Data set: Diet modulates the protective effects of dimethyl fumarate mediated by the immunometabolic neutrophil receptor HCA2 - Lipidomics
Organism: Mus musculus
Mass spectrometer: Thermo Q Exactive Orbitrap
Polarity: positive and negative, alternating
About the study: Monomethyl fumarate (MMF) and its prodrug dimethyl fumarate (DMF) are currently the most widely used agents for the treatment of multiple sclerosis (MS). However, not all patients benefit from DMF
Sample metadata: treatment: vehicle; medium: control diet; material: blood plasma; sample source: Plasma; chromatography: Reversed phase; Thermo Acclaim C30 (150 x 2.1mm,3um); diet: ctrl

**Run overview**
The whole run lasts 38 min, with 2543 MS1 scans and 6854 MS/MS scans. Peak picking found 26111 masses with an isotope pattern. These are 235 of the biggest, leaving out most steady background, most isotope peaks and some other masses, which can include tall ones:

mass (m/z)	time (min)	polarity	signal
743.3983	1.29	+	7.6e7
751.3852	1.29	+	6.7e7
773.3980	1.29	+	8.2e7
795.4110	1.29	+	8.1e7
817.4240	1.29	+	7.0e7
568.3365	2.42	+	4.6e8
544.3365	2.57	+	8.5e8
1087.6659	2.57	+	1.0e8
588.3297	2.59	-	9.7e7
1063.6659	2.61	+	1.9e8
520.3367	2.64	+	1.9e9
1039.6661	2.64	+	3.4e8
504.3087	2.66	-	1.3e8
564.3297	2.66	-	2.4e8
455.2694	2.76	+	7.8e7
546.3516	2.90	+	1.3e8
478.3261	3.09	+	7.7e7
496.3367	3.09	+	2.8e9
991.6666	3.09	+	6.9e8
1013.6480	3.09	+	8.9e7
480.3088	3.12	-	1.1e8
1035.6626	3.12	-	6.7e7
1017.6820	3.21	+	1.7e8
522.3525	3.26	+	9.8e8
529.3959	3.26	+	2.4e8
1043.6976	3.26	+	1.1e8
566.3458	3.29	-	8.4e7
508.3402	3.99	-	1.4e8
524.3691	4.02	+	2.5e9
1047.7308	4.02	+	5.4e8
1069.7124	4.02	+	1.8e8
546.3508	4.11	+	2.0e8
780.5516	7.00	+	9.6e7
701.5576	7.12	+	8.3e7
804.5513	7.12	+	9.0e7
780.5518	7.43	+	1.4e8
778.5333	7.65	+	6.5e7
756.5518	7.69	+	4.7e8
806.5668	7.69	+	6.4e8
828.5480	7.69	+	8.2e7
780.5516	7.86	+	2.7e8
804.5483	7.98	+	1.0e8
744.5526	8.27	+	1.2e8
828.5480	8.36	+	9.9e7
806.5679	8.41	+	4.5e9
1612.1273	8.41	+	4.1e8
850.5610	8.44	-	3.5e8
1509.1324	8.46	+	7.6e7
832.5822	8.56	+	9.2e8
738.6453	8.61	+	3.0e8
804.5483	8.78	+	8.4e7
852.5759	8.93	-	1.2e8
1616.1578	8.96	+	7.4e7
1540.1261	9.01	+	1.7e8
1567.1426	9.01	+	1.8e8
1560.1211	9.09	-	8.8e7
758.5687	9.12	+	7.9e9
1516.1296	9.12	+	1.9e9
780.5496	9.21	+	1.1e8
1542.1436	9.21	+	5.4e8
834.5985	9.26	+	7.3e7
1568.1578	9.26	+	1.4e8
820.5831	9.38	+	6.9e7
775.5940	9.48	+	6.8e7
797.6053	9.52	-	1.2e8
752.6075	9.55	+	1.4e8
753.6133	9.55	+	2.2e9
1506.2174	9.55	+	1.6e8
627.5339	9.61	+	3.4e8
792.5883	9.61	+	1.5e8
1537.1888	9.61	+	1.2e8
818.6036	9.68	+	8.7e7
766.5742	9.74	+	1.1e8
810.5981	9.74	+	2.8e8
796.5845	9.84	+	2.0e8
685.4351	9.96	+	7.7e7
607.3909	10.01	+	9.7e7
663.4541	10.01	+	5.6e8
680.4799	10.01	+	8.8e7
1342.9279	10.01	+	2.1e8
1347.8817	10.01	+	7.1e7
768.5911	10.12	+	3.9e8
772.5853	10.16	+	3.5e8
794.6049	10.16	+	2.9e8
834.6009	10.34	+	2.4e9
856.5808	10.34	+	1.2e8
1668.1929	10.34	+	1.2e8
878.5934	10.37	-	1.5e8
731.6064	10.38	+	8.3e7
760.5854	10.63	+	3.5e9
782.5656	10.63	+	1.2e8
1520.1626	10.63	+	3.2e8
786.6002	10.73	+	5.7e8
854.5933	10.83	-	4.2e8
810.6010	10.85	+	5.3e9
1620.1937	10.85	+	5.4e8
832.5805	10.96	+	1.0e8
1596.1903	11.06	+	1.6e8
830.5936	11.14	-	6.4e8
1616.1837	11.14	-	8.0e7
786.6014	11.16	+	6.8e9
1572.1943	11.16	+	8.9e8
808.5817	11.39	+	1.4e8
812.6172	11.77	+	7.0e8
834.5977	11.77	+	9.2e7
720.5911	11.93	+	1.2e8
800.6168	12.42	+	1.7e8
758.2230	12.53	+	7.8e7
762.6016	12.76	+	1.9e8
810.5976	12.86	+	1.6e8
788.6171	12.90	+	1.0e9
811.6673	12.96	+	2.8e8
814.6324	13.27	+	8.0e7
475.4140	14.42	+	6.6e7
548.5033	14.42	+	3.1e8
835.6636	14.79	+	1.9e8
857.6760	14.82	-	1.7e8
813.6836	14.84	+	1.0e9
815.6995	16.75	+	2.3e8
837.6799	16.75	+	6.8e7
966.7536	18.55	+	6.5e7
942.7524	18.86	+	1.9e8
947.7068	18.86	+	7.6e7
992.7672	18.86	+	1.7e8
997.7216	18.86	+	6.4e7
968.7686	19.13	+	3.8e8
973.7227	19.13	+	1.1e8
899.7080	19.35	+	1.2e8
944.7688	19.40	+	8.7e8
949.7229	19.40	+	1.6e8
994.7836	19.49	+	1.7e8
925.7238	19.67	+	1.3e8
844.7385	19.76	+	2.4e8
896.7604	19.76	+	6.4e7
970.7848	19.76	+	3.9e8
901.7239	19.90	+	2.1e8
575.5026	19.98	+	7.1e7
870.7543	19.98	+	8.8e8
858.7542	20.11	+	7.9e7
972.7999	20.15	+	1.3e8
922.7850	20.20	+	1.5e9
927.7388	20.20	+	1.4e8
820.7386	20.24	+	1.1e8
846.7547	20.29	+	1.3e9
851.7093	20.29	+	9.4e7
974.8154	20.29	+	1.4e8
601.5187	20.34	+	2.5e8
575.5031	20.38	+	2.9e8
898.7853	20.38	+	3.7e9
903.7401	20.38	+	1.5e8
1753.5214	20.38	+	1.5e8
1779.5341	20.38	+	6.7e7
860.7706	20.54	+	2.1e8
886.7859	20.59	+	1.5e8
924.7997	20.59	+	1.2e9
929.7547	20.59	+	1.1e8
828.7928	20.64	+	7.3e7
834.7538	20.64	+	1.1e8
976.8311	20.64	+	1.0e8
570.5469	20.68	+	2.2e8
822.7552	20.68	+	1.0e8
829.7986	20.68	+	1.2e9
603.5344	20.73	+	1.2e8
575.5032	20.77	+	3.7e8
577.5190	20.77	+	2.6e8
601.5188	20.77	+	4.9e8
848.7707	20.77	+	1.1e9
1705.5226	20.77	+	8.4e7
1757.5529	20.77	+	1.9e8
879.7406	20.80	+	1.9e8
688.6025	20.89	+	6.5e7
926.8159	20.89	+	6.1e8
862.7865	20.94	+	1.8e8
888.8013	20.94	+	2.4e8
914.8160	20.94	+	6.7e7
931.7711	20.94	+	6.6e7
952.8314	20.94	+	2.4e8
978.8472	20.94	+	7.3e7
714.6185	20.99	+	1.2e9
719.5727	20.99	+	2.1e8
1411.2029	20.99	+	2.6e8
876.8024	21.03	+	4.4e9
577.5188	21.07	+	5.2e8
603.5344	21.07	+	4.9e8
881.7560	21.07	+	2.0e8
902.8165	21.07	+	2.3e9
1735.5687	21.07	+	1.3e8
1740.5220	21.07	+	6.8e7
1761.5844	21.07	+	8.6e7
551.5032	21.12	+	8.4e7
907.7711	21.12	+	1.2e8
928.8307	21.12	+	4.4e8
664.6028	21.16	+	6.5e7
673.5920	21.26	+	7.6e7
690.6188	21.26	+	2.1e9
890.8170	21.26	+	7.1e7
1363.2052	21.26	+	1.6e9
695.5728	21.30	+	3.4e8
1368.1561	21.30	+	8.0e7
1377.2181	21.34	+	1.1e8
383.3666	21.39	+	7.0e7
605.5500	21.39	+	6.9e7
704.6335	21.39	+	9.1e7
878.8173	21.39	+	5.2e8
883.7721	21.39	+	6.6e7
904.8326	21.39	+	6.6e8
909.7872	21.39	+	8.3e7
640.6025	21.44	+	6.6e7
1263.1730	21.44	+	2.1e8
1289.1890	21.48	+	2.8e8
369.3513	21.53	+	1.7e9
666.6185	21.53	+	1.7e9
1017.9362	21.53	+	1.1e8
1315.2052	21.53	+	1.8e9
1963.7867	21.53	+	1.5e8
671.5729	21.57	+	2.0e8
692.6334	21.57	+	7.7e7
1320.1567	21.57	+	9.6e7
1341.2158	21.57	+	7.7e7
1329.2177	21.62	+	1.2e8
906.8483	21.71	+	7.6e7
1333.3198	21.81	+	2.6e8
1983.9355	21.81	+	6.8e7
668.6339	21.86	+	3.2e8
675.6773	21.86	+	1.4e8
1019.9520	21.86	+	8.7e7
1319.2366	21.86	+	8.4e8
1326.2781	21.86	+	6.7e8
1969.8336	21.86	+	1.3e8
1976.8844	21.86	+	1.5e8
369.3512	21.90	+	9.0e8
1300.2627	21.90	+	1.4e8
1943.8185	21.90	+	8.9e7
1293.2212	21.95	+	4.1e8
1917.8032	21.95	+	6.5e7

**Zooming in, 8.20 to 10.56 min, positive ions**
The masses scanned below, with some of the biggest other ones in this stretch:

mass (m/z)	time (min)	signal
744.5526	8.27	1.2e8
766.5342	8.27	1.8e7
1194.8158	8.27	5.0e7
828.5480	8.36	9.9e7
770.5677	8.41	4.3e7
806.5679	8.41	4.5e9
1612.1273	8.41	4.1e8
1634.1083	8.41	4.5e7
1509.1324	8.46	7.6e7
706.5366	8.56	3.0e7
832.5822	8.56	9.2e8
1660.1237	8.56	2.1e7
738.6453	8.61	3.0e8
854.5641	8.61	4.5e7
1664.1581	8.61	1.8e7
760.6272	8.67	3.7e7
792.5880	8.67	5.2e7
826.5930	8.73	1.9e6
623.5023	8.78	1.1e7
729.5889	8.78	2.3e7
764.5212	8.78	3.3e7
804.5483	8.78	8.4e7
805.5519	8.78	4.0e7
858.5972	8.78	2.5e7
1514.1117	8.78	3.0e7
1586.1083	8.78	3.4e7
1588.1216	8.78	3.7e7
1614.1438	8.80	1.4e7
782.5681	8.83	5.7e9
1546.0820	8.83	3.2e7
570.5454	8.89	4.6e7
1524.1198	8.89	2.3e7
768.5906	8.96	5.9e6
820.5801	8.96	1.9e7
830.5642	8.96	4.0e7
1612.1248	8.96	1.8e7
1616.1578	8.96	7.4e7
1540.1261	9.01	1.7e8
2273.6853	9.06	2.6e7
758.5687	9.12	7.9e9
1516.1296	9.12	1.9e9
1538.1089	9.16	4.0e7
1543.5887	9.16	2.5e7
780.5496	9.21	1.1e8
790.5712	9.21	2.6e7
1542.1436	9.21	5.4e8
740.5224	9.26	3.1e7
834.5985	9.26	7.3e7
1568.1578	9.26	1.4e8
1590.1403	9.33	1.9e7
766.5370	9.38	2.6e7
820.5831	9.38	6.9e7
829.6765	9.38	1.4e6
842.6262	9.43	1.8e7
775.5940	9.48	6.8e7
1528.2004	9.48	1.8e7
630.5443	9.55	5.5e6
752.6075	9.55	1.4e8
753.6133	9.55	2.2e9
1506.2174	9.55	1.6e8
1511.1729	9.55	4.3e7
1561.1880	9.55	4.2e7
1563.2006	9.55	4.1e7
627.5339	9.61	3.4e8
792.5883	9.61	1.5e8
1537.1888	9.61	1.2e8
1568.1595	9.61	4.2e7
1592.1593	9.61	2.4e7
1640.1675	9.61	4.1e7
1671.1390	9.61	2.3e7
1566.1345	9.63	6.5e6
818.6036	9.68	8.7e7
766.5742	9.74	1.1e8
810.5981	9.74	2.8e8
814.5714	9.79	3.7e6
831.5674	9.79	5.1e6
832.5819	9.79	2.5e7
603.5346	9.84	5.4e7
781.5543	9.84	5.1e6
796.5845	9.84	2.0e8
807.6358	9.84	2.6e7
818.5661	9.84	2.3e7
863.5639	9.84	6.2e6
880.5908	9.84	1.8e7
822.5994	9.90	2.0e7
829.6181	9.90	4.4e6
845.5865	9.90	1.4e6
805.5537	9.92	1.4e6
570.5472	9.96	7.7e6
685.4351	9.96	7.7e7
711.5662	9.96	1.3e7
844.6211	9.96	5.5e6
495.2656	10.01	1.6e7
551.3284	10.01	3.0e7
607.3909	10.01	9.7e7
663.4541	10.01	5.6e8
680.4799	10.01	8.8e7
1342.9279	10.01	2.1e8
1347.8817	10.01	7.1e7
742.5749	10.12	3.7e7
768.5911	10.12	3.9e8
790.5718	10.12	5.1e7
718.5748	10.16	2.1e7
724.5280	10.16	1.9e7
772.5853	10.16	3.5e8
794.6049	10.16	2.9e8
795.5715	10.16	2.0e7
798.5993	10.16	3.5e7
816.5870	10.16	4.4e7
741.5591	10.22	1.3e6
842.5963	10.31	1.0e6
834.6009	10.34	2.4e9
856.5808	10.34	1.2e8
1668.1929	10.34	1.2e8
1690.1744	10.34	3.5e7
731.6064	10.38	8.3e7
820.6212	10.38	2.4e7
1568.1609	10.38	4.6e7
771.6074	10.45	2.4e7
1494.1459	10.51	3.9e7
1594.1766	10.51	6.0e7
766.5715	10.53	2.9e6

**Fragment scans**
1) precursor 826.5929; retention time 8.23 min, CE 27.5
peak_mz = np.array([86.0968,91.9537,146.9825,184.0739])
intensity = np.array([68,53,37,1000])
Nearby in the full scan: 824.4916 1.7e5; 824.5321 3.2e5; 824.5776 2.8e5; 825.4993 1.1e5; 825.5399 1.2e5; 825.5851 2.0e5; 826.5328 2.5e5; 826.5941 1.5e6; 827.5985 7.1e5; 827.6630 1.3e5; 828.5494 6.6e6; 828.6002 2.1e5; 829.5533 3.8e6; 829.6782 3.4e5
Probably PC 38:4;O, C46H84NO9P, as [M+H]+. A better scan would help confirm this. (p = 0.74).
Peak formulas, by exact mass: m/z 184.0739 C5H15NO4P+; m/z 86.0968 C5H12N+

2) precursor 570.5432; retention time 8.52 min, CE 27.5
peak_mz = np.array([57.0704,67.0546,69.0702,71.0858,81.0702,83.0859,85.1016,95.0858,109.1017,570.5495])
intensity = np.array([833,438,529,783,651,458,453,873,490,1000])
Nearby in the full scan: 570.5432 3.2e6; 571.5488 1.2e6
Candidate ion formulas, none certain: C35H72NO4+ 0.56. Assuming C35H72NO4+: fragment formulas: 109.1017 C8H13+, 95.0858 C7H11+, 85.1016 C6H13+, 83.0859 C6H11+, 81.0702 C6H9+, 71.0858 C5H11+, 69.0702 C5H9+, 67.0546 C5H7+, 57.0704 C4H9+. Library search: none.

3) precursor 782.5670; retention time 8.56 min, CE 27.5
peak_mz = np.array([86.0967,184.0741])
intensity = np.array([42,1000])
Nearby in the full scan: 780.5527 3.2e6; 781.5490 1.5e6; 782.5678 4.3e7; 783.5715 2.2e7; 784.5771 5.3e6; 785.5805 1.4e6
Likely formula C44H80NO8P ([M+H]+, ion C44H81NO8P+). (p = 0.94). Likely class: Glycerophospholipids.
Peak formulas, by exact mass: m/z 184.0741 C5H15NO4P+; m/z 86.0967 C5H12N+

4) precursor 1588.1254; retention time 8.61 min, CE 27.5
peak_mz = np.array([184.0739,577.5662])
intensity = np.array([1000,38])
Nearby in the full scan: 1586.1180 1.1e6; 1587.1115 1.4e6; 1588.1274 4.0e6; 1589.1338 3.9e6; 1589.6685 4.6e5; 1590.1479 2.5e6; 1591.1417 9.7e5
Ion formula probably C90H161N2O16P2+.
Peak formulas, by exact mass: m/z 184.0739 C5H15NO4P+

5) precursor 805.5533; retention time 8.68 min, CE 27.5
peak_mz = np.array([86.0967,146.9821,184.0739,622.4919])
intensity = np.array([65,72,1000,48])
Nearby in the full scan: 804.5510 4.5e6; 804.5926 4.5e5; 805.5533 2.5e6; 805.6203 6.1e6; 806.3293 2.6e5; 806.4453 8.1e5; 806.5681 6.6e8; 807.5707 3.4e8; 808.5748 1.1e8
A weak lead: PC 38:7, C46H78NO8P, [M+H]+. What was isolated is the M+1 isotope of that ion. (p = 0.62) The spectrum may be mixed.

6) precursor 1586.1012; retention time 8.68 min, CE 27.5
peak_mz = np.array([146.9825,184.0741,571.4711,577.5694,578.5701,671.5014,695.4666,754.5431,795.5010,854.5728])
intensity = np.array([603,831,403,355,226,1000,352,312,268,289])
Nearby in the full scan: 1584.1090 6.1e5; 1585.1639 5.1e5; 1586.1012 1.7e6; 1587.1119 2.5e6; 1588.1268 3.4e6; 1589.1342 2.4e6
Appears at about the same time as scan 3, and together they fit one molecule, C44H80NO8P, as [M+H]+ there and [2M+Na]+ here. That would make the ion C88H160N2NaO16P2+.

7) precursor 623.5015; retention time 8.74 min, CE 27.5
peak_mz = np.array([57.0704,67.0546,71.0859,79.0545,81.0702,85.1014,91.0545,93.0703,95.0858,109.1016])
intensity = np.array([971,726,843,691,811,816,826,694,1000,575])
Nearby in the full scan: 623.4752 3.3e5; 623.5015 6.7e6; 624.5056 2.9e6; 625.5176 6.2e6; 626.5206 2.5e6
Ion formula probably C41H67O4+.
Peak formulas, by exact mass: m/z 109.1016 C8H13+; m/z 95.0858 C7H11+; m/z 93.0703 C7H9+; m/z 91.0545 C7H7+; m/z 85.1014 C6H13+; m/z 81.0702 C6H9+; m/z 79.0545 C6H7+; m/z 71.0859 C5H11+; m/z 67.0546 C5H7+; m/z 57.0704 C4H9+

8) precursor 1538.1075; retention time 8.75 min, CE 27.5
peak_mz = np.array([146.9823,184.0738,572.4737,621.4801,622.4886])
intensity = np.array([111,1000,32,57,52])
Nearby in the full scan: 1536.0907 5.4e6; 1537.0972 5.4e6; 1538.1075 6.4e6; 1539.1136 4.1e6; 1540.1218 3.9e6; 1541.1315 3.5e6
[2M+Na]+ of PC 34:2, C42H80NO8P. This ion alone may not settle the call. (p = 0.91).
Peak formulas, by exact mass: m/z 146.9823 C2H5NaO4P+

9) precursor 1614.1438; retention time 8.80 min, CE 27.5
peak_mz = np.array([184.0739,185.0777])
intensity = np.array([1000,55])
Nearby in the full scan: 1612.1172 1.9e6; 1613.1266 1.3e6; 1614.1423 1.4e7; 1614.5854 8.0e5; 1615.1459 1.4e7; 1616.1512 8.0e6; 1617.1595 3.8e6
Ion formula probably C90H164N2NaO16P2+.

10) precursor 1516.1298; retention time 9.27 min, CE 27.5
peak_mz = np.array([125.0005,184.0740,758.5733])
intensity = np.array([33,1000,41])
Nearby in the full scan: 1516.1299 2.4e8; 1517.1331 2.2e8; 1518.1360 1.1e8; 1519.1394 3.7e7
This mass peaks at the same time as that of scan 8, and the two masses fit one molecule, C42H80NO8P, as [2M+Na]+ there and [2M+H]+ here. [2M+H]+ of PC 34:2, C42H80NO8P. This ion alone may not settle the call. (p = 0.92).
Peak formulas, by exact mass: m/z 184.0740 C5H15NO4P+

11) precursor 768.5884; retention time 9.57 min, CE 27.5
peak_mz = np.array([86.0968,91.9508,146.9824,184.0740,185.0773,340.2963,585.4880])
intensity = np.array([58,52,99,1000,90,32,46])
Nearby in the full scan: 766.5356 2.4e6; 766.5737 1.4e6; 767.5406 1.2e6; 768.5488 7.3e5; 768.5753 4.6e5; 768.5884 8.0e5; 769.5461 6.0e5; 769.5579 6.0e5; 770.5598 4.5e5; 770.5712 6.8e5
Composition C44H83NO7P+; not identified further. (p = 0.96) Likely class: Glycerophospholipids. The spectrum may be mixed.
Peak formulas, by exact mass: m/z 585.4880 C38H65O4+; m/z 184.0740 C5H15NO4P+; m/z 86.0968 C5H12N+

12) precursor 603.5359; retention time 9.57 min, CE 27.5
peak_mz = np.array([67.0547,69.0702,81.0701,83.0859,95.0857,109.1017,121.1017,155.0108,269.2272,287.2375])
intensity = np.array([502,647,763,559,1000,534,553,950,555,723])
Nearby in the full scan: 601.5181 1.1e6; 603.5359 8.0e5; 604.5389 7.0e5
Likely formula C39H72O5 ([M+H-H2O]+, ion C39H71O4+). A better scan would help confirm this. (p = 0.76).
Peak formulas, by exact mass: m/z 287.2375 C20H31O+; m/z 269.2272 C20H29+; m/z 121.1017 C9H13+; m/z 109.1017 C8H13+; m/z 95.0857 C7H11+; m/z 83.0859 C6H11+; m/z 81.0701 C6H9+; m/z 69.0702 C5H9+; m/z 67.0547 C5H7+

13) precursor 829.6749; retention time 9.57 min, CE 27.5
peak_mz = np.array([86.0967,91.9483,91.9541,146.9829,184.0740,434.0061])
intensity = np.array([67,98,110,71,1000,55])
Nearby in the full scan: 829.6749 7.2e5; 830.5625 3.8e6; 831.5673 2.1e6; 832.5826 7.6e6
Ion formula probably C47H94N2O7P+. (p = 0.60).
Peak formulas, by exact mass: m/z 184.0740 C5H15NO4P+; m/z 86.0967 C5H12N+

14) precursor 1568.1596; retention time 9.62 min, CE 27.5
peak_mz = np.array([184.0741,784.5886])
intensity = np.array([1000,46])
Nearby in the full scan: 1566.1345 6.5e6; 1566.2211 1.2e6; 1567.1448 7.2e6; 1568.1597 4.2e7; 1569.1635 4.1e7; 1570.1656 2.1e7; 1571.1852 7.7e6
Probably PC 36:3, C44H82NO8P, as [2M+H]+. This ion alone may not settle the call. (p = 0.81).
Peak formulas, by exact mass: m/z 184.0741 C5H15NO4P+

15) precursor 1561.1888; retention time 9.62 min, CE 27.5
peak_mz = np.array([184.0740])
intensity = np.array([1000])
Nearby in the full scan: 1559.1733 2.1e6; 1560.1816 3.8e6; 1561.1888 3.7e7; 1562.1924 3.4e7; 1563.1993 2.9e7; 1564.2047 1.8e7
Ion formula probably C86H168N3O16P2+.
Peak formulas, by exact mass: m/z 184.0740 C5H15NO4P+

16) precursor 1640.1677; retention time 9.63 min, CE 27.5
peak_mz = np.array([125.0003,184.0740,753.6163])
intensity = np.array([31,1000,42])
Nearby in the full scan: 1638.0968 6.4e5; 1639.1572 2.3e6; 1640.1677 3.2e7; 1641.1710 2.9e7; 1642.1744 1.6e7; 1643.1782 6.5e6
Ion formula probably C94H165N2O16P2+.
Peak formulas, by exact mass: m/z 184.0740 C5H15NO4P+

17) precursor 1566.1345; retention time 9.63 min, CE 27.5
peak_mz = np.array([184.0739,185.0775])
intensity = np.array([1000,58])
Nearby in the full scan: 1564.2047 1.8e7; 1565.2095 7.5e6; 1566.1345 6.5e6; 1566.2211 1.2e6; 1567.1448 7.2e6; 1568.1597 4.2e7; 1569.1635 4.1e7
Ion formula probably C86H164N2NaO16P2+.

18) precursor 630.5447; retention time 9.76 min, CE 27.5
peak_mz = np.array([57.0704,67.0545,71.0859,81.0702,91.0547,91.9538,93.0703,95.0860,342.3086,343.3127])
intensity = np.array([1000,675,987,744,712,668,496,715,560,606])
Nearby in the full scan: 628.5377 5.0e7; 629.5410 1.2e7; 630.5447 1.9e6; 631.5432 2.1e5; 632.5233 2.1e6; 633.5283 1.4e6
Fragments with one fitting formula: 95.0860 C7H11+, 93.0703 C7H9+, 91.0547 C7H7+, 81.0702 C6H9+, 71.0859 C5H11+, 67.0545 C5H7+, 57.0704 C4H9+. Commonly read as 91.0547 (benzyl or tropylium), though other structures fit. No formula scored well. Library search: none.

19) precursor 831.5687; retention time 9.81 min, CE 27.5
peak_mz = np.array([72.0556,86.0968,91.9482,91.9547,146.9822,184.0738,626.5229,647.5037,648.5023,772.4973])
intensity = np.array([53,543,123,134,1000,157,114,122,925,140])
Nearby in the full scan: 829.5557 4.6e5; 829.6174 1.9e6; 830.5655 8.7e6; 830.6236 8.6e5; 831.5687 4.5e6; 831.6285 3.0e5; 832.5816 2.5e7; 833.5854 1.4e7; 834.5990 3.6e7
Losses from the precursor: C3H9N to 772.4973. Fragments with one fitting formula: 86.0968 C5H12N+. No formula scored well. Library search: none.

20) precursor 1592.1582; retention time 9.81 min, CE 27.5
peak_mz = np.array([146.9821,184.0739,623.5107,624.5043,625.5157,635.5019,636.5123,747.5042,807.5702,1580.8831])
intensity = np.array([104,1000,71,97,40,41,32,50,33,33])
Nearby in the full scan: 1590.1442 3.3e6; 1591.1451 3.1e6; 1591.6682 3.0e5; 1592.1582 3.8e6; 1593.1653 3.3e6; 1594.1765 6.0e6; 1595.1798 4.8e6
Ion formula probably C90H165N2O16P2+.
Peak formulas, by exact mass: m/z 184.0739 C5H15NO4P+

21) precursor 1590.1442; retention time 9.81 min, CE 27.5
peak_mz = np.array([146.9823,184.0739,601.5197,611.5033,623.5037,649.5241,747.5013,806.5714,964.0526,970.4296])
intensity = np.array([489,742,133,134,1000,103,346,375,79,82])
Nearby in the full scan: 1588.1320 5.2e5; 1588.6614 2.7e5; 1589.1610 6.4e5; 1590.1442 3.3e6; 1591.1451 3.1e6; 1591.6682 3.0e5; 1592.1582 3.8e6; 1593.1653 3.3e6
Ion formula probably C88H164N2NaO16P2+. This ion alone may not settle the call. Much of the strong signal is not assigned to this ion.

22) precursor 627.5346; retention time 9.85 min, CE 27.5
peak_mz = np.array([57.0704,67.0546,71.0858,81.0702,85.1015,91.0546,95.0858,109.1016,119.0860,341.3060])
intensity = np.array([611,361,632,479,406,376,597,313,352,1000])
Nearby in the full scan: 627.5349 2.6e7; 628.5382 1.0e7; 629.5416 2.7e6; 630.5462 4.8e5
Ion formula probably C41H71O4+. (p = 0.51).
Peak formulas, by exact mass: m/z 341.3060 C21H41O3+; m/z 119.0860 C9H11+; m/z 109.1016 C8H13+; m/z 95.0858 C7H11+; m/z 91.0546 C7H7+; m/z 85.1015 C6H13+; m/z 81.0702 C6H9+; m/z 71.0858 C5H11+; m/z 67.0546 C5H7+; m/z 57.0704 C4H9+

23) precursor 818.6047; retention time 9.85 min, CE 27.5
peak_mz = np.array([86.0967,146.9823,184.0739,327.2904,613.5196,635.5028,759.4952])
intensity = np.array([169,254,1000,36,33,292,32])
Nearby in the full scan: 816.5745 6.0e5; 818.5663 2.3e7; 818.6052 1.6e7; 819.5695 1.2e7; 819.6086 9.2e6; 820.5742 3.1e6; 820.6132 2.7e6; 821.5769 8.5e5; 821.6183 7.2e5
Likely formula C48H84NO7P ([M+H]+, ion C48H85NO7P+). (p = 0.85) Likely class: Glycerophospholipids. The spectrum may be mixed.
Peak formulas, by exact mass: m/z 184.0739 C5H15NO4P+; m/z 86.0967 C5H12N+

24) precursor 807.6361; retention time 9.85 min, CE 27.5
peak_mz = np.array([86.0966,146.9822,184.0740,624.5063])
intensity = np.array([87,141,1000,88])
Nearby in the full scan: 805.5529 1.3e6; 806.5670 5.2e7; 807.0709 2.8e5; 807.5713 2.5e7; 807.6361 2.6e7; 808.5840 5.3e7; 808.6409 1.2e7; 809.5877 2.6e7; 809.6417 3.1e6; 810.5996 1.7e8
A weak lead: SM 42:5;O2, C47H87N2O6P, [M+H]+. (p = 0.69).
Peak formulas, by exact mass: m/z 184.0740 C5H15NO4P+; m/z 86.0966 C5H12N+

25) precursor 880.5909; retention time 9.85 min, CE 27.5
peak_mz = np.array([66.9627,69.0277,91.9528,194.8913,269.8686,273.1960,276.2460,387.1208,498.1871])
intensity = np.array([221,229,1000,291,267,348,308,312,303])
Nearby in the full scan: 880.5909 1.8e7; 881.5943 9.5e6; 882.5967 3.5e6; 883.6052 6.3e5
Ion formula probably C45H87NO13P+. This ion alone may not settle the call. Much of the strong signal is not assigned to this ion.

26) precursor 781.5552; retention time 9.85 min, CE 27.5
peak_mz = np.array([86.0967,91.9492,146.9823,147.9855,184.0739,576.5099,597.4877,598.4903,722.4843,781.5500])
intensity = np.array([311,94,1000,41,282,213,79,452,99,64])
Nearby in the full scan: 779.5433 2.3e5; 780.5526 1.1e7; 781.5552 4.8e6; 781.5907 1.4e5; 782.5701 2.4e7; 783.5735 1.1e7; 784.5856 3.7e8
[M+Na]+ of PC 34:2, C42H80NO8P. What was isolated is the M+1 isotope of that ion. (p = 0.92)

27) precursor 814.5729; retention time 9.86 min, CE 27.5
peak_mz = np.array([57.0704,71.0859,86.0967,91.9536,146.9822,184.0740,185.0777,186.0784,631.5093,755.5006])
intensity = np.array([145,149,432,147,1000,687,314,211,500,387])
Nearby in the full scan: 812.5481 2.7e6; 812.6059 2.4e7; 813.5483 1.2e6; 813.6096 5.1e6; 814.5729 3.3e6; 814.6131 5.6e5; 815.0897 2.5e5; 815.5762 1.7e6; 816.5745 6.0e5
Probably PC O-38:6, C46H82NO7P, as [M+Na]+. A better scan would help confirm this. (p = 0.84).
Peak formulas, by exact mass: m/z 755.5006 C43H73NaO7P+ (loss of C3H9N); m/z 146.9822 C2H5NaO4P+; m/z 86.0967 C5H12N+; m/z 71.0859 C5H11+; m/z 57.0704 C4H9+

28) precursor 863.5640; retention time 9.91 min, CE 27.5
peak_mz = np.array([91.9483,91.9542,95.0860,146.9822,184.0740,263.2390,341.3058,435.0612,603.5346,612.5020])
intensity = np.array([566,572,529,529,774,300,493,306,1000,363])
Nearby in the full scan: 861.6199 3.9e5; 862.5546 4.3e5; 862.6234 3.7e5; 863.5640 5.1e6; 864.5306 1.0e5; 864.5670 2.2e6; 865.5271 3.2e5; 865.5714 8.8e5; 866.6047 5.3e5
Fragments with one fitting formula: 95.0860 C7H11+. No formula scored well. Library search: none.

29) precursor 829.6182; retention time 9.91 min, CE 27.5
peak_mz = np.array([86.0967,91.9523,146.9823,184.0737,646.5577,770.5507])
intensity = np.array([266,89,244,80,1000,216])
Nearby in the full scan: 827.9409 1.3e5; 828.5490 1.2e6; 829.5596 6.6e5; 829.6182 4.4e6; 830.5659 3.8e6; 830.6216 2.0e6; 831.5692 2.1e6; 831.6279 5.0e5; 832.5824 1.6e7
Elutes with scan 24, and together they fit one molecule, C47H87N2O6P, as [M+H]+ there and [M+Na]+ here. [M+Na]+ of SM 42:5;O2, C47H87N2O6P. (p = 0.97).
Peak formulas, by exact mass: m/z 770.5507 C44H78NNaO6P+ (loss of C3H9N); m/z 146.9823 C2H5NaO4P+; m/z 86.0967 C5H12N+

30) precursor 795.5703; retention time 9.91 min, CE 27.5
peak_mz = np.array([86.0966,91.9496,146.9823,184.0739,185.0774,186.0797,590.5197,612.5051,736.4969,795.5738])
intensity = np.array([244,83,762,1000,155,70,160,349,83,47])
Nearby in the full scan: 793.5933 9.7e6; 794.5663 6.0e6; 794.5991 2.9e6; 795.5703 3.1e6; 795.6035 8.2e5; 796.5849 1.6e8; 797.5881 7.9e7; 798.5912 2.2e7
Ion formula probably C45H81NO8P+.

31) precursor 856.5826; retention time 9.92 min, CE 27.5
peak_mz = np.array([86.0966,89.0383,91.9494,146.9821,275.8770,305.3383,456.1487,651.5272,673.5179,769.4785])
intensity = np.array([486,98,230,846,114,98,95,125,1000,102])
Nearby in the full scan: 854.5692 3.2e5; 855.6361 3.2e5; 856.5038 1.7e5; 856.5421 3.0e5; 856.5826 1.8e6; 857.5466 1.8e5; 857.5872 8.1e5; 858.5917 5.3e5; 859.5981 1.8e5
Likely formula C48H84NO8P ([M+Na]+, ion C48H84NNaO8P+). (p = 0.85). Likely class: Glycerophospholipids. A better scan would help confirm this.
Peak formulas, by exact mass: m/z 769.4785 C43H71NaO8P+ (loss of C5H13N); m/z 146.9821 C2H5NaO4P+; m/z 89.0383 C7H5+; m/z 86.0966 C5H12N+

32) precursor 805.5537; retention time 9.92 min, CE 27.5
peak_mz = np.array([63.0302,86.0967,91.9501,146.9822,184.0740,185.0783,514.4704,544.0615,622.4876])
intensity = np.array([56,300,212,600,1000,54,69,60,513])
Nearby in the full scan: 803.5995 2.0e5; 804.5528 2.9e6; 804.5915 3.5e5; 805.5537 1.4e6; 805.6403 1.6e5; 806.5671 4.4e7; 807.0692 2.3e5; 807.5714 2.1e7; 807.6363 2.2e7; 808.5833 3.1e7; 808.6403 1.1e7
Probably PC 38:7, C46H78NO8P, as [M+H]+. What was isolated is the M+1 isotope of that ion. (p = 0.84)

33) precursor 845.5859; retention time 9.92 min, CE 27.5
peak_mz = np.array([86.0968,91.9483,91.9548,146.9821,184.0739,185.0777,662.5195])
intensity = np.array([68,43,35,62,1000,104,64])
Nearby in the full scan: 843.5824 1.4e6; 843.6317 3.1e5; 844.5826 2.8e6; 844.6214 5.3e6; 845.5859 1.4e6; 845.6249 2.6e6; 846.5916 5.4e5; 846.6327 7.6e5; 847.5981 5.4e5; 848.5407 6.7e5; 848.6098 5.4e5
Ion formula probably C48H82N2O8P+. This ion alone may not settle the call. (p = 0.56) The spectrum may be mixed.
Peak formulas, by exact mass: m/z 184.0739 C5H15NO4P+; m/z 86.0968 C5H12N+

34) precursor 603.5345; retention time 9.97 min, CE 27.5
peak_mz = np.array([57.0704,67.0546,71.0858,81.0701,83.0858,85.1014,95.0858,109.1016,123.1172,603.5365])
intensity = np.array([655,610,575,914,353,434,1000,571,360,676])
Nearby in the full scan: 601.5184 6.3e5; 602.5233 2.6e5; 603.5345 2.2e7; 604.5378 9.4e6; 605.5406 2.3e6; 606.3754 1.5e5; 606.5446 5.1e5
Likely formula C39H72O5 ([M+H-H2O]+, ion C39H71O4+). (p = 0.89). Likely class: Glycerolipids.
Peak formulas, by exact mass: m/z 603.5365 C39H71O4+ (precursor); m/z 123.1172 C9H15+; m/z 109.1016 C8H13+; m/z 95.0858 C7H11+; m/z 85.1014 C6H13+; m/z 83.0858 C6H11+; m/z 81.0701 C6H9+; m/z 71.0858 C5H11+; m/z 67.0546 C5H7+; m/z 57.0704 C4H9+

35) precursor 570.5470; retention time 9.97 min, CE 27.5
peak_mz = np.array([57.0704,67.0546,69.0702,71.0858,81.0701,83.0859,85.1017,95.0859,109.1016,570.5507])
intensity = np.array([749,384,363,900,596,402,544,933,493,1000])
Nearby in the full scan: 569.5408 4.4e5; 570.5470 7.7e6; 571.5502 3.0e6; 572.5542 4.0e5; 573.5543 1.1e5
Candidate ion formulas, none certain: C35H72NO4+ 0.75. Assuming C35H72NO4+: assigned ions: 109.1016 C8H13+, 95.0859 C7H11+, 85.1017 C6H13+, 83.0859 C6H11+, 81.0701 C6H9+, 71.0858 C5H11+, 69.0702 C5H9+, 67.0546 C5H7+, 57.0704 C4H9+. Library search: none.

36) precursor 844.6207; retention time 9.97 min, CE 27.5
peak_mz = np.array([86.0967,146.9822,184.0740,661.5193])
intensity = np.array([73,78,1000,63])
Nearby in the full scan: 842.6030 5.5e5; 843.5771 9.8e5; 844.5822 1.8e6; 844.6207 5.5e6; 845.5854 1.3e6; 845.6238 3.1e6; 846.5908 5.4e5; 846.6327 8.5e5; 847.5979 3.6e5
Ion formula probably C48H88NNaO7P+. (p = 0.52).
Peak formulas, by exact mass: m/z 146.9822 C2H5NaO4P+; m/z 86.0967 C5H12N+

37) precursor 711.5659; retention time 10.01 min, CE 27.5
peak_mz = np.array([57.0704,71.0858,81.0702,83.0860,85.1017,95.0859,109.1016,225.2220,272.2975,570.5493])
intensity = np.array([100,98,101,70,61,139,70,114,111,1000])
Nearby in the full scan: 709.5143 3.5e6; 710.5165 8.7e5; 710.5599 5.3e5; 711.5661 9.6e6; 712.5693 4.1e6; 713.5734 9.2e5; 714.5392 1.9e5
Losses from the precursor: C2H8NO4P to 570.5493. Fragments with one fitting formula: 109.1016 C8H13+, 95.0859 C7H11+, 85.1017 C6H13+, 83.0860 C6H11+, 81.0702 C6H9+, 71.0858 C5H11+, 57.0704 C4H9+. Candidate ion formulas, none certain: C44H75N2O5+ 0.12. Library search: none.

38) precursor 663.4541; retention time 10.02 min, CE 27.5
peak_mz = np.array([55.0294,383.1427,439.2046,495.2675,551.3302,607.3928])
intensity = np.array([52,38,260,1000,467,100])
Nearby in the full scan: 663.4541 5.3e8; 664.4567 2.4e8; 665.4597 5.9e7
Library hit: Tris(2,4-di-tert-butylphenyl)phosphate; C42H63O4P; [M+H]+; CC(C)(C)c1ccc(OP(=O)(Oc2ccc(C(C)(C)C)cc2C(C)(C)C)Oc2ccc(C(C)(C)C)cc2C(C)(C)C)c(C(C)(C)C)c1. Belongs to Organic acids and derivatives / Organic phosphoric acids and derivatives.
Peak formulas, by exact mass: m/z 607.3928 C38H56O4P+ (loss of C4H8); m/z 551.3302 C34H48O4P+; m/z 495.2675 C30H40O4P+; m/z 439.2046 C26H32O4P+; m/z 383.1427 C22H24O4P+

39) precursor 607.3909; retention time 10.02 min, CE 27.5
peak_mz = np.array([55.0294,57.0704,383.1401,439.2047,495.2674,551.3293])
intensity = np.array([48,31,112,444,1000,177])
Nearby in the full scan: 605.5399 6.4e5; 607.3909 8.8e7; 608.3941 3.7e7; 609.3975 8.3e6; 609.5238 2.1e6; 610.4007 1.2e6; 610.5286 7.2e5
Likely formula C38H55O4P ([M+H]+, ion C38H56O4P+). (p = 0.88). Likely class: Organic phosphoric acids and derivatives.
Ranked candidates for C38H55O4P [M+H]+: CC(C)(C)c1ccc(OP(=O)(Oc2ccc(C(C)(C)C)cc2C(C)(C)C)Oc2ccc(C(C)(C)C)cc2C(C)(C)C)cc1 (in silico): 0.16; (2-tert-butylphenyl) bis(2,4-ditert-butylphenyl) phosphate, CC(C)(C)c1ccc(OP(=O)(Oc2ccccc2C(C)(C)C)Oc2ccc(C(C)(C)C)cc2C(C)(C)C)c(C(C)(C)C)c1: 0.04; something else: 0.80
Peak formulas, by exact mass: m/z 551.3293 C34H48O4P+ (loss of C4H8); m/z 495.2674 C30H40O4P+; m/z 439.2047 C26H32O4P+; m/z 383.1401 C22H24O4P+

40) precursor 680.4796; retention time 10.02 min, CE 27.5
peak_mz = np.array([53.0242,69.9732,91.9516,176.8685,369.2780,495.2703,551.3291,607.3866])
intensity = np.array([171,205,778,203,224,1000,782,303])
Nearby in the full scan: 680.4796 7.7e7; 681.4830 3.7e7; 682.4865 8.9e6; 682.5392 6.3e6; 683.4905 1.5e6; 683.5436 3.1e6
Appears at about the same time as scan 38, and together they fit one molecule, C42H63O4P, as [M+H]+ there and [M+NH4]+ here. That would make the ion C42H67NO4P+.

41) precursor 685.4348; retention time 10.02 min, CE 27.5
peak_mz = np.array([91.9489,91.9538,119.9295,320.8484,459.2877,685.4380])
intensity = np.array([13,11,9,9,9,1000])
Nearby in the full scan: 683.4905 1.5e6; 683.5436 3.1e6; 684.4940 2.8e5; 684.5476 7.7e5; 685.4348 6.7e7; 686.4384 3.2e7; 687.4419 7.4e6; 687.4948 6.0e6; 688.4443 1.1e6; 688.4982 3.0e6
Appears at about the same time as scan 38, and the two masses fit one molecule, C42H63O4P, as [M+H]+ there and [M+Na]+ here. That would make the ion C42H63NaO4P+.

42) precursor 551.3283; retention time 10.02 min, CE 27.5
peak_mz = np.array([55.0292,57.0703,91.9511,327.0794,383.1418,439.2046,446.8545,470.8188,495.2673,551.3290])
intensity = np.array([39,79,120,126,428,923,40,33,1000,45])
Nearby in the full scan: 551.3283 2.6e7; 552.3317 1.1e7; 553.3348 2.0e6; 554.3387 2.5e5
Elutes with scan 38, which has this ion among its fragments, so it may be a piece formed before the scan. From this scan alone: Tentatively bis(2,4-ditert-butylphenyl) phenyl phosphate, CC(C)(C)c1ccc(OP(=O)(Oc2ccccc2)Oc2ccc(C(C)(C)C)cc2C(C)(C)C)c(C(C)(C)C)c1 (C34H47O4P, [M+H]+). (p = 0.54). Likely class: Organic phosphoric acids and derivatives.
Ranked candidates for C34H47O4P [M+H]+: bis(2,4-ditert-butylphenyl) phenyl phosphate, CC(C)(C)c1ccc(OP(=O)(Oc2ccccc2)Oc2ccc(C(C)(C)C)cc2C(C)(C)C)c(C(C)(C)C)c1: 0.54; something else: 0.46
Peak formulas, by exact mass: m/z 551.3290 C34H48O4P+ (precursor); m/z 495.2673 C30H40O4P+ (loss of C4H8); m/z 439.2046 C26H32O4P+; m/z 383.1418 C22H24O4P+; m/z 327.0794 C18H16O4P+; m/z 57.0703 C4H9+

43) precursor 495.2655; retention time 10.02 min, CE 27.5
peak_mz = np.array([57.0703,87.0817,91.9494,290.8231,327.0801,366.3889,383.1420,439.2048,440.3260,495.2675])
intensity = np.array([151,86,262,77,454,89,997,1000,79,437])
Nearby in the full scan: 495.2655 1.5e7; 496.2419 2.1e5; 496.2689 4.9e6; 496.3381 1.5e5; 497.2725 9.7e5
Appears at about the same time as scan 38, which has this ion among its fragments, so it may be a piece formed before the scan. From this scan alone: Likely formula C30H39O4P ([M+H]+, ion C30H40O4P+). (p = 0.88).
Ranked candidates for C30H39O4P [M+H]+: tris(4-tert-butylphenyl) phosphate, CC(C)(C)c1ccc(OP(=O)(Oc2ccc(C(C)(C)C)cc2)Oc2ccc(C(C)(C)C)cc2)cc1: 0.23; Tris(tert-butylphenyl) phosphate, CC(C)(C)c1ccccc1OP(=O)(Oc1ccccc1C(C)(C)C)Oc1ccccc1C(C)(C)C: 0.08; something else: 0.69
Peak formulas, by exact mass: m/z 495.2675 C30H40O4P+ (precursor); m/z 439.2048 C26H32O4P+ (loss of C4H8); m/z 383.1420 C22H24O4P+; m/z 327.0801 C18H16O4P+; m/z 87.0817 C5H11O+; m/z 57.0703 C4H9+

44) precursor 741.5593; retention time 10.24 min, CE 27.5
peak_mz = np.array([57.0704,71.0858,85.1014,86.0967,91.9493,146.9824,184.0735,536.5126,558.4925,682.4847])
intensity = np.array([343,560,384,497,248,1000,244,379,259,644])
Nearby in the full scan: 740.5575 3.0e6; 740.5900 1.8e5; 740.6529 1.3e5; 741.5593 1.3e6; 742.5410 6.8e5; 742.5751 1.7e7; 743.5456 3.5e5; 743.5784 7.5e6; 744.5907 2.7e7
Ion formula probably C41H78N2O7P+. This ion alone may not settle the call. (p = 0.81).
Peak formulas, by exact mass: m/z 682.4847 C38H69NO7P+ (loss of C3H9N); m/z 184.0735 C5H15NO4P+; m/z 86.0967 C5H12N+; m/z 85.1014 C6H13+; m/z 71.0858 C5H11+; m/z 57.0704 C4H9+

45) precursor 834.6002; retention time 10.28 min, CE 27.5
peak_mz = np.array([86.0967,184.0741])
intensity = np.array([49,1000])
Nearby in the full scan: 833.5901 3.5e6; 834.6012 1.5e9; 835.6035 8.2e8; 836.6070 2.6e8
This mass peaks at the same time as that of scan 31, and together they fit one molecule, C48H84NO8P, as [M+Na]+ there and [M+H]+ here. [M+H]+ of PC 40:6, C48H84NO8P. (p = 0.98).
Peak formulas, by exact mass: m/z 184.0741 C5H15NO4P+; m/z 86.0967 C5H12N+

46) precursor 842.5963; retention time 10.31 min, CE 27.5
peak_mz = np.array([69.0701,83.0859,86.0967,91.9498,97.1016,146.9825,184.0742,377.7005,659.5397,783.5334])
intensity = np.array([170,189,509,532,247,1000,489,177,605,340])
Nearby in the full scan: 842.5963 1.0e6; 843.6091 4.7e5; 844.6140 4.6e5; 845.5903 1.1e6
A weak lead: PC O-40:6, C48H86NO7P, [M+Na]+. This ion alone may not settle the call. (p = 0.51).
Peak formulas, by exact mass: m/z 783.5334 C45H77NaO7P+ (loss of C3H9N); m/z 146.9825 C2H5NaO4P+; m/z 97.1016 C7H13+; m/z 86.0967 C5H12N+; m/z 83.0859 C6H11+; m/z 69.0701 C5H9+

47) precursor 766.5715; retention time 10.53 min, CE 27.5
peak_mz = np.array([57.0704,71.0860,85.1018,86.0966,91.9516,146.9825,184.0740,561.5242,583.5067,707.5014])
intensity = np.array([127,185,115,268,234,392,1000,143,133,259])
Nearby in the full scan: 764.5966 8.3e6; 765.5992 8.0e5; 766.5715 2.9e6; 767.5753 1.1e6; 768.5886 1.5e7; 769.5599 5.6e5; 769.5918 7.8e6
Ion formula probably C44H81NO7P+. (p = 0.79). Likely class: Glycerophospholipids.
Peak formulas, by exact mass: m/z 707.5014 C41H72O7P+ (loss of C3H9N); m/z 561.5242 C37H69O3+; m/z 184.0740 C5H15NO4P+; m/z 86.0966 C5H12N+; m/z 85.1018 C6H13+; m/z 71.0860 C5H11+; m/z 57.0704 C4H9+

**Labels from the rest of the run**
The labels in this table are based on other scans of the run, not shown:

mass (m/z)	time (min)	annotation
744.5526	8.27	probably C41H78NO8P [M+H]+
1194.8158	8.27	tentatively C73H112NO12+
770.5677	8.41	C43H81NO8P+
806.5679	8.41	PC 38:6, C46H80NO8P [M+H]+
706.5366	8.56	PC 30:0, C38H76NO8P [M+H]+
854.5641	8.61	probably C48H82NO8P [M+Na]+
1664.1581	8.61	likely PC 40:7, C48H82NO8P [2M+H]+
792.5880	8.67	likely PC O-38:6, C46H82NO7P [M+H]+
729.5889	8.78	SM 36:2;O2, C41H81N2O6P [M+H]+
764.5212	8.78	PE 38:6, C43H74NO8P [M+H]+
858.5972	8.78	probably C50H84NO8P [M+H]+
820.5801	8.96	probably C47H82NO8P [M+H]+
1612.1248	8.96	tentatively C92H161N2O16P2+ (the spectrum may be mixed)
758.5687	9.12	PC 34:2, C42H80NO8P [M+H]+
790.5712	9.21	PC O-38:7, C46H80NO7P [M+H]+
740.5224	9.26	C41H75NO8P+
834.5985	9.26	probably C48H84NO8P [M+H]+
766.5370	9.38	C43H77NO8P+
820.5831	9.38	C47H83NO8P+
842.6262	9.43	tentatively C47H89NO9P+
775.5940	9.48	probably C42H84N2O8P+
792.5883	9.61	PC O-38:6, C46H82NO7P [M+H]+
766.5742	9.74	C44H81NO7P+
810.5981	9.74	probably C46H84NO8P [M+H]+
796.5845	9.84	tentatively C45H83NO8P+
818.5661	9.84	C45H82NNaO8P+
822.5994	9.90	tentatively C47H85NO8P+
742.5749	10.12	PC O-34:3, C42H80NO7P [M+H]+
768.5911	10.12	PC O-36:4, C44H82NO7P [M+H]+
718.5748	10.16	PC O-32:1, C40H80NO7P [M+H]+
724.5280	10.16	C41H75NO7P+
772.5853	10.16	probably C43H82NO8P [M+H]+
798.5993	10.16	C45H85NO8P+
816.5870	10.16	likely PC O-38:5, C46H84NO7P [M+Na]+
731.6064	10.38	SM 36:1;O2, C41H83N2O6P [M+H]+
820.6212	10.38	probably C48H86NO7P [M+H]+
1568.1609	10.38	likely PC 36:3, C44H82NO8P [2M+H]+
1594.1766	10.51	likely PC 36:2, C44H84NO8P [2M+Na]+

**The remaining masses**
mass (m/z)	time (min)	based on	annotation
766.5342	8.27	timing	probably [M+Na]+ of the molecule that gives 744.5526 (C41H78NO8P)
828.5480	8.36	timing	probably [M+Na]+ of the molecule that gives 806.5679 (PC 38:6)
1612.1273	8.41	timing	probably [2M+H]+ of the molecule that gives 806.5679 (PC 38:6)
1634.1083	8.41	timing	probably [2M+Na]+ of the molecule that gives 806.5679 (PC 38:6)
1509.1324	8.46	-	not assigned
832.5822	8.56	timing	probably [M+H]+ of the molecule that gives 1664.1581 (likely PC 40:7)
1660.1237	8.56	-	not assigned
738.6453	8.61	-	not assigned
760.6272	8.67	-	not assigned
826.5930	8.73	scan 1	likely PC 38:4;O, C46H84NO9P [M+H]+
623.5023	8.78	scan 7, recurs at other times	tentatively C41H67O4+ (perhaps background, or a peak's tail)
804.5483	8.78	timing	probably [M+Na]+ of the molecule that gives 782.5681 (C44H80NO8P)
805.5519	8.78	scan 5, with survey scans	probably an isotope peak of 804.5483
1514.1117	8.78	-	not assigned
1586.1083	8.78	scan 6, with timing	probably [2M+Na]+ of the molecule that gives 782.5681 (C44H80NO8P)
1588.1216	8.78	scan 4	tentatively C90H161N2O16P2+
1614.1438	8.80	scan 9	tentatively C90H164N2NaO16P2+
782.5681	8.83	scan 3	probably C44H80NO8P [M+H]+
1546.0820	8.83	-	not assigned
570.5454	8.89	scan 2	not assigned
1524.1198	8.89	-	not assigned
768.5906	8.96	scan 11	C44H83NO7P+ (the spectrum may be mixed)
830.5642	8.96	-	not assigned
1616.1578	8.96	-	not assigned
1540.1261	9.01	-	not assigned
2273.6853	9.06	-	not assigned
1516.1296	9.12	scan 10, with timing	probably [2M+H]+ of the molecule that gives 758.5687 (PC 34:2)
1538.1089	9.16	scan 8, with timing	probably [2M+Na]+ of the molecule that gives 758.5687 (PC 34:2)
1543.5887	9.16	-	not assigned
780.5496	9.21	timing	probably [M+Na]+ of the molecule that gives 758.5687 (PC 34:2)
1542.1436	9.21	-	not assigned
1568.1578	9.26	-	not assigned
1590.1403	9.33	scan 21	tentatively C88H164N2NaO16P2+ (the spectrum may be mixed)
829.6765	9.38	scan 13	tentatively C47H94N2O7P+
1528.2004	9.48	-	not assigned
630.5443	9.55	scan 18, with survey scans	probably an isotope peak of 627.5339
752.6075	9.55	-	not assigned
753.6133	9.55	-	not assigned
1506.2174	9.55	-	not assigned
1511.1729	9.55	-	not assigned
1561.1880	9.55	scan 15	tentatively C86H168N3O16P2+
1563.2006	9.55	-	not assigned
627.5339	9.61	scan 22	tentatively C41H71O4+
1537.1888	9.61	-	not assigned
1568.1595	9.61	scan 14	likely PC 36:3, C44H82NO8P [2M+H]+
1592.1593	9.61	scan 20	tentatively C90H165N2O16P2+
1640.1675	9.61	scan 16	tentatively C94H165N2O16P2+
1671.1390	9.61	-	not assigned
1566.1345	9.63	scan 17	tentatively C86H164N2NaO16P2+
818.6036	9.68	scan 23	probably C48H84NO7P [M+H]+ (the spectrum may be mixed)
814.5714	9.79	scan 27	likely PC O-38:6, C46H82NO7P [M+Na]+
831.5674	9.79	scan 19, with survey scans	probably an isotope peak of 830.5646
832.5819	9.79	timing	probably [M+Na]+ of the molecule that gives 810.5981 (C46H84NO8P)
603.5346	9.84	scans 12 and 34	probably C39H72O5 [M+H-H2O]+
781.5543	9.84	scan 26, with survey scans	probably an isotope peak of 780.5520
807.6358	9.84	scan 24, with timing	probably [M+H]+ of the molecule that gives 829.6181 (SM 42:5;O2)
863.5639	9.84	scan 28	not assigned
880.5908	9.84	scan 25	tentatively C45H87NO13P+ (the spectrum may be mixed)
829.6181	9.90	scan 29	SM 42:5;O2, C47H87N2O6P [M+Na]+
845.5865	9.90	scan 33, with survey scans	probably an isotope peak of 844.5828, and not the ion that its scan alone suggests
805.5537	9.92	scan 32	perhaps an isotope peak of C46H79NO8P+
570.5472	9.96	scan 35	not assigned
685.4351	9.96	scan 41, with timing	probably [M+Na]+ of the molecule that gives 663.4541 (putatively Tris(2,4-di-tert-butylphenyl)phosphate), usually a lab contaminant
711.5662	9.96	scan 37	not assigned
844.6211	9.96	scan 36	tentatively C48H88NNaO7P+
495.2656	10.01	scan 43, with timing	C30H40O4P+, probably an in-source fragment of the molecule that gives 663.4541 (putatively Tris(2,4-di-tert-butylphenyl)phosphate), usually a lab contaminant
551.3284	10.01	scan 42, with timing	tentatively bis(2,4-ditert-butylphenyl) phenyl phosphate, C34H47O4P [M+H]+, usually a lab contaminant, though it may just be an in-source fragment of the molecule that gives 663.4541 (putatively Tris(2,4-di-tert-butylphenyl)phosphate), usually a lab contaminant
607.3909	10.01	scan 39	probably C38H55O4P [M+H]+
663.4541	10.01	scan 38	putatively Tris(2,4-di-tert-butylphenyl)phosphate, C42H63O4P [M+H]+, usually a lab contaminant
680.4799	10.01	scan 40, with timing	probably [M+NH4]+ of the molecule that gives 663.4541 (putatively Tris(2,4-di-tert-butylphenyl)phosphate), usually a lab contaminant
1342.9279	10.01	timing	probably [2M+NH4]+ of the molecule that gives 663.4541 (putatively Tris(2,4-di-tert-butylphenyl)phosphate), usually a lab contaminant
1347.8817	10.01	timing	probably [2M+Na]+ of the molecule that gives 663.4541 (putatively Tris(2,4-di-tert-butylphenyl)phosphate), usually a lab contaminant
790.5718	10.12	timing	probably [M+Na]+ of the molecule that gives 768.5911 (PC O-36:4)
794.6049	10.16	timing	probably [M+H]+ of the molecule that gives 816.5870 (likely PC O-38:5)
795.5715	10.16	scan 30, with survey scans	probably an isotope peak of 794.5690
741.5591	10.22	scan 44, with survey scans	probably an isotope peak of 740.5574, and not the ion that its scan alone suggests
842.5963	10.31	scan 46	tentatively PC O-40:6, C48H86NO7P [M+Na]+
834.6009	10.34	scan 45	PC 40:6, C48H84NO8P [M+H]+
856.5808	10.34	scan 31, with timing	probably [M+Na]+ of the molecule that gives 834.6009 (PC 40:6)
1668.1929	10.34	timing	probably [2M+H]+ of the molecule that gives 834.6009 (PC 40:6)
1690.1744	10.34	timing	probably [2M+Na]+ of the molecule that gives 834.6009 (PC 40:6)
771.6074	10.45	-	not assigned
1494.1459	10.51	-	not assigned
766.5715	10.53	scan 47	tentatively C44H81NO7P+

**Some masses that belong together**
- At 8.27 min, 2 masses probably come from one molecule, C41H78NO8P: 744.5526 [M+H]+ and 766.5342 [M+Na]+.
- At 8.41 min, 4 masses probably come from one molecule, PC 38:6 (C46H80NO8P): 806.5679 [M+H]+, 828.5480 [M+Na]+, 1612.1273 [2M+H]+ and 1634.1083 [2M+Na]+.
- At 8.61 min, 2 masses probably come from one molecule, likely PC 40:7 (C48H82NO8P): 1664.1581 [2M+H]+ and 832.5822 [M+H]+.
- At 8.83 min, 3 masses probably come from one molecule, C44H80NO8P: 782.5681 [M+H]+, 804.5483 [M+Na]+ and 1586.1083 [2M+Na]+.
- At 9.12 min, 4 masses probably come from one molecule, PC 34:2 (C42H80NO8P): 758.5687 [M+H]+, 780.5496 [M+Na]+, 1516.1296 [2M+H]+ and 1538.1089 [2M+Na]+.
- At 9.74 min, 2 masses probably come from one molecule, C46H84NO8P: 810.5981 [M+H]+ and 832.5819 [M+Na]+.
- At 9.90 min, 2 masses probably come from one molecule, SM 42:5;O2 (C47H87N2O6P): 829.6181 [M+Na]+ and 807.6358 [M+H]+.
- At 10.01 min, 6 masses probably come from one molecule, putatively Tris(2,4-di-tert-butylphenyl)phosphate (C42H63O4P), usually a lab contaminant: 663.4541 [M+H]+, 685.4351 [M+Na]+, 680.4799 [M+NH4]+, 1347.8817 [2M+Na]+, 1342.9279 [2M+NH4]+ and 495.2656 fragment.
- At 10.12 min, 2 masses probably come from one molecule, PC O-36:4 (C44H82NO7P): 768.5911 [M+H]+ and 790.5718 [M+Na]+.
- At 10.16 min, 2 masses probably come from one molecule, likely PC O-38:5 (C46H84NO7P): 816.5870 [M+Na]+ and 794.6049 [M+H]+.
- At 10.34 min, 4 masses probably come from one molecule, PC 40:6 (C48H84NO8P): 834.6009 [M+H]+, 856.5808 [M+Na]+, 1668.1929 [2M+H]+ and 1690.1744 [2M+Na]+.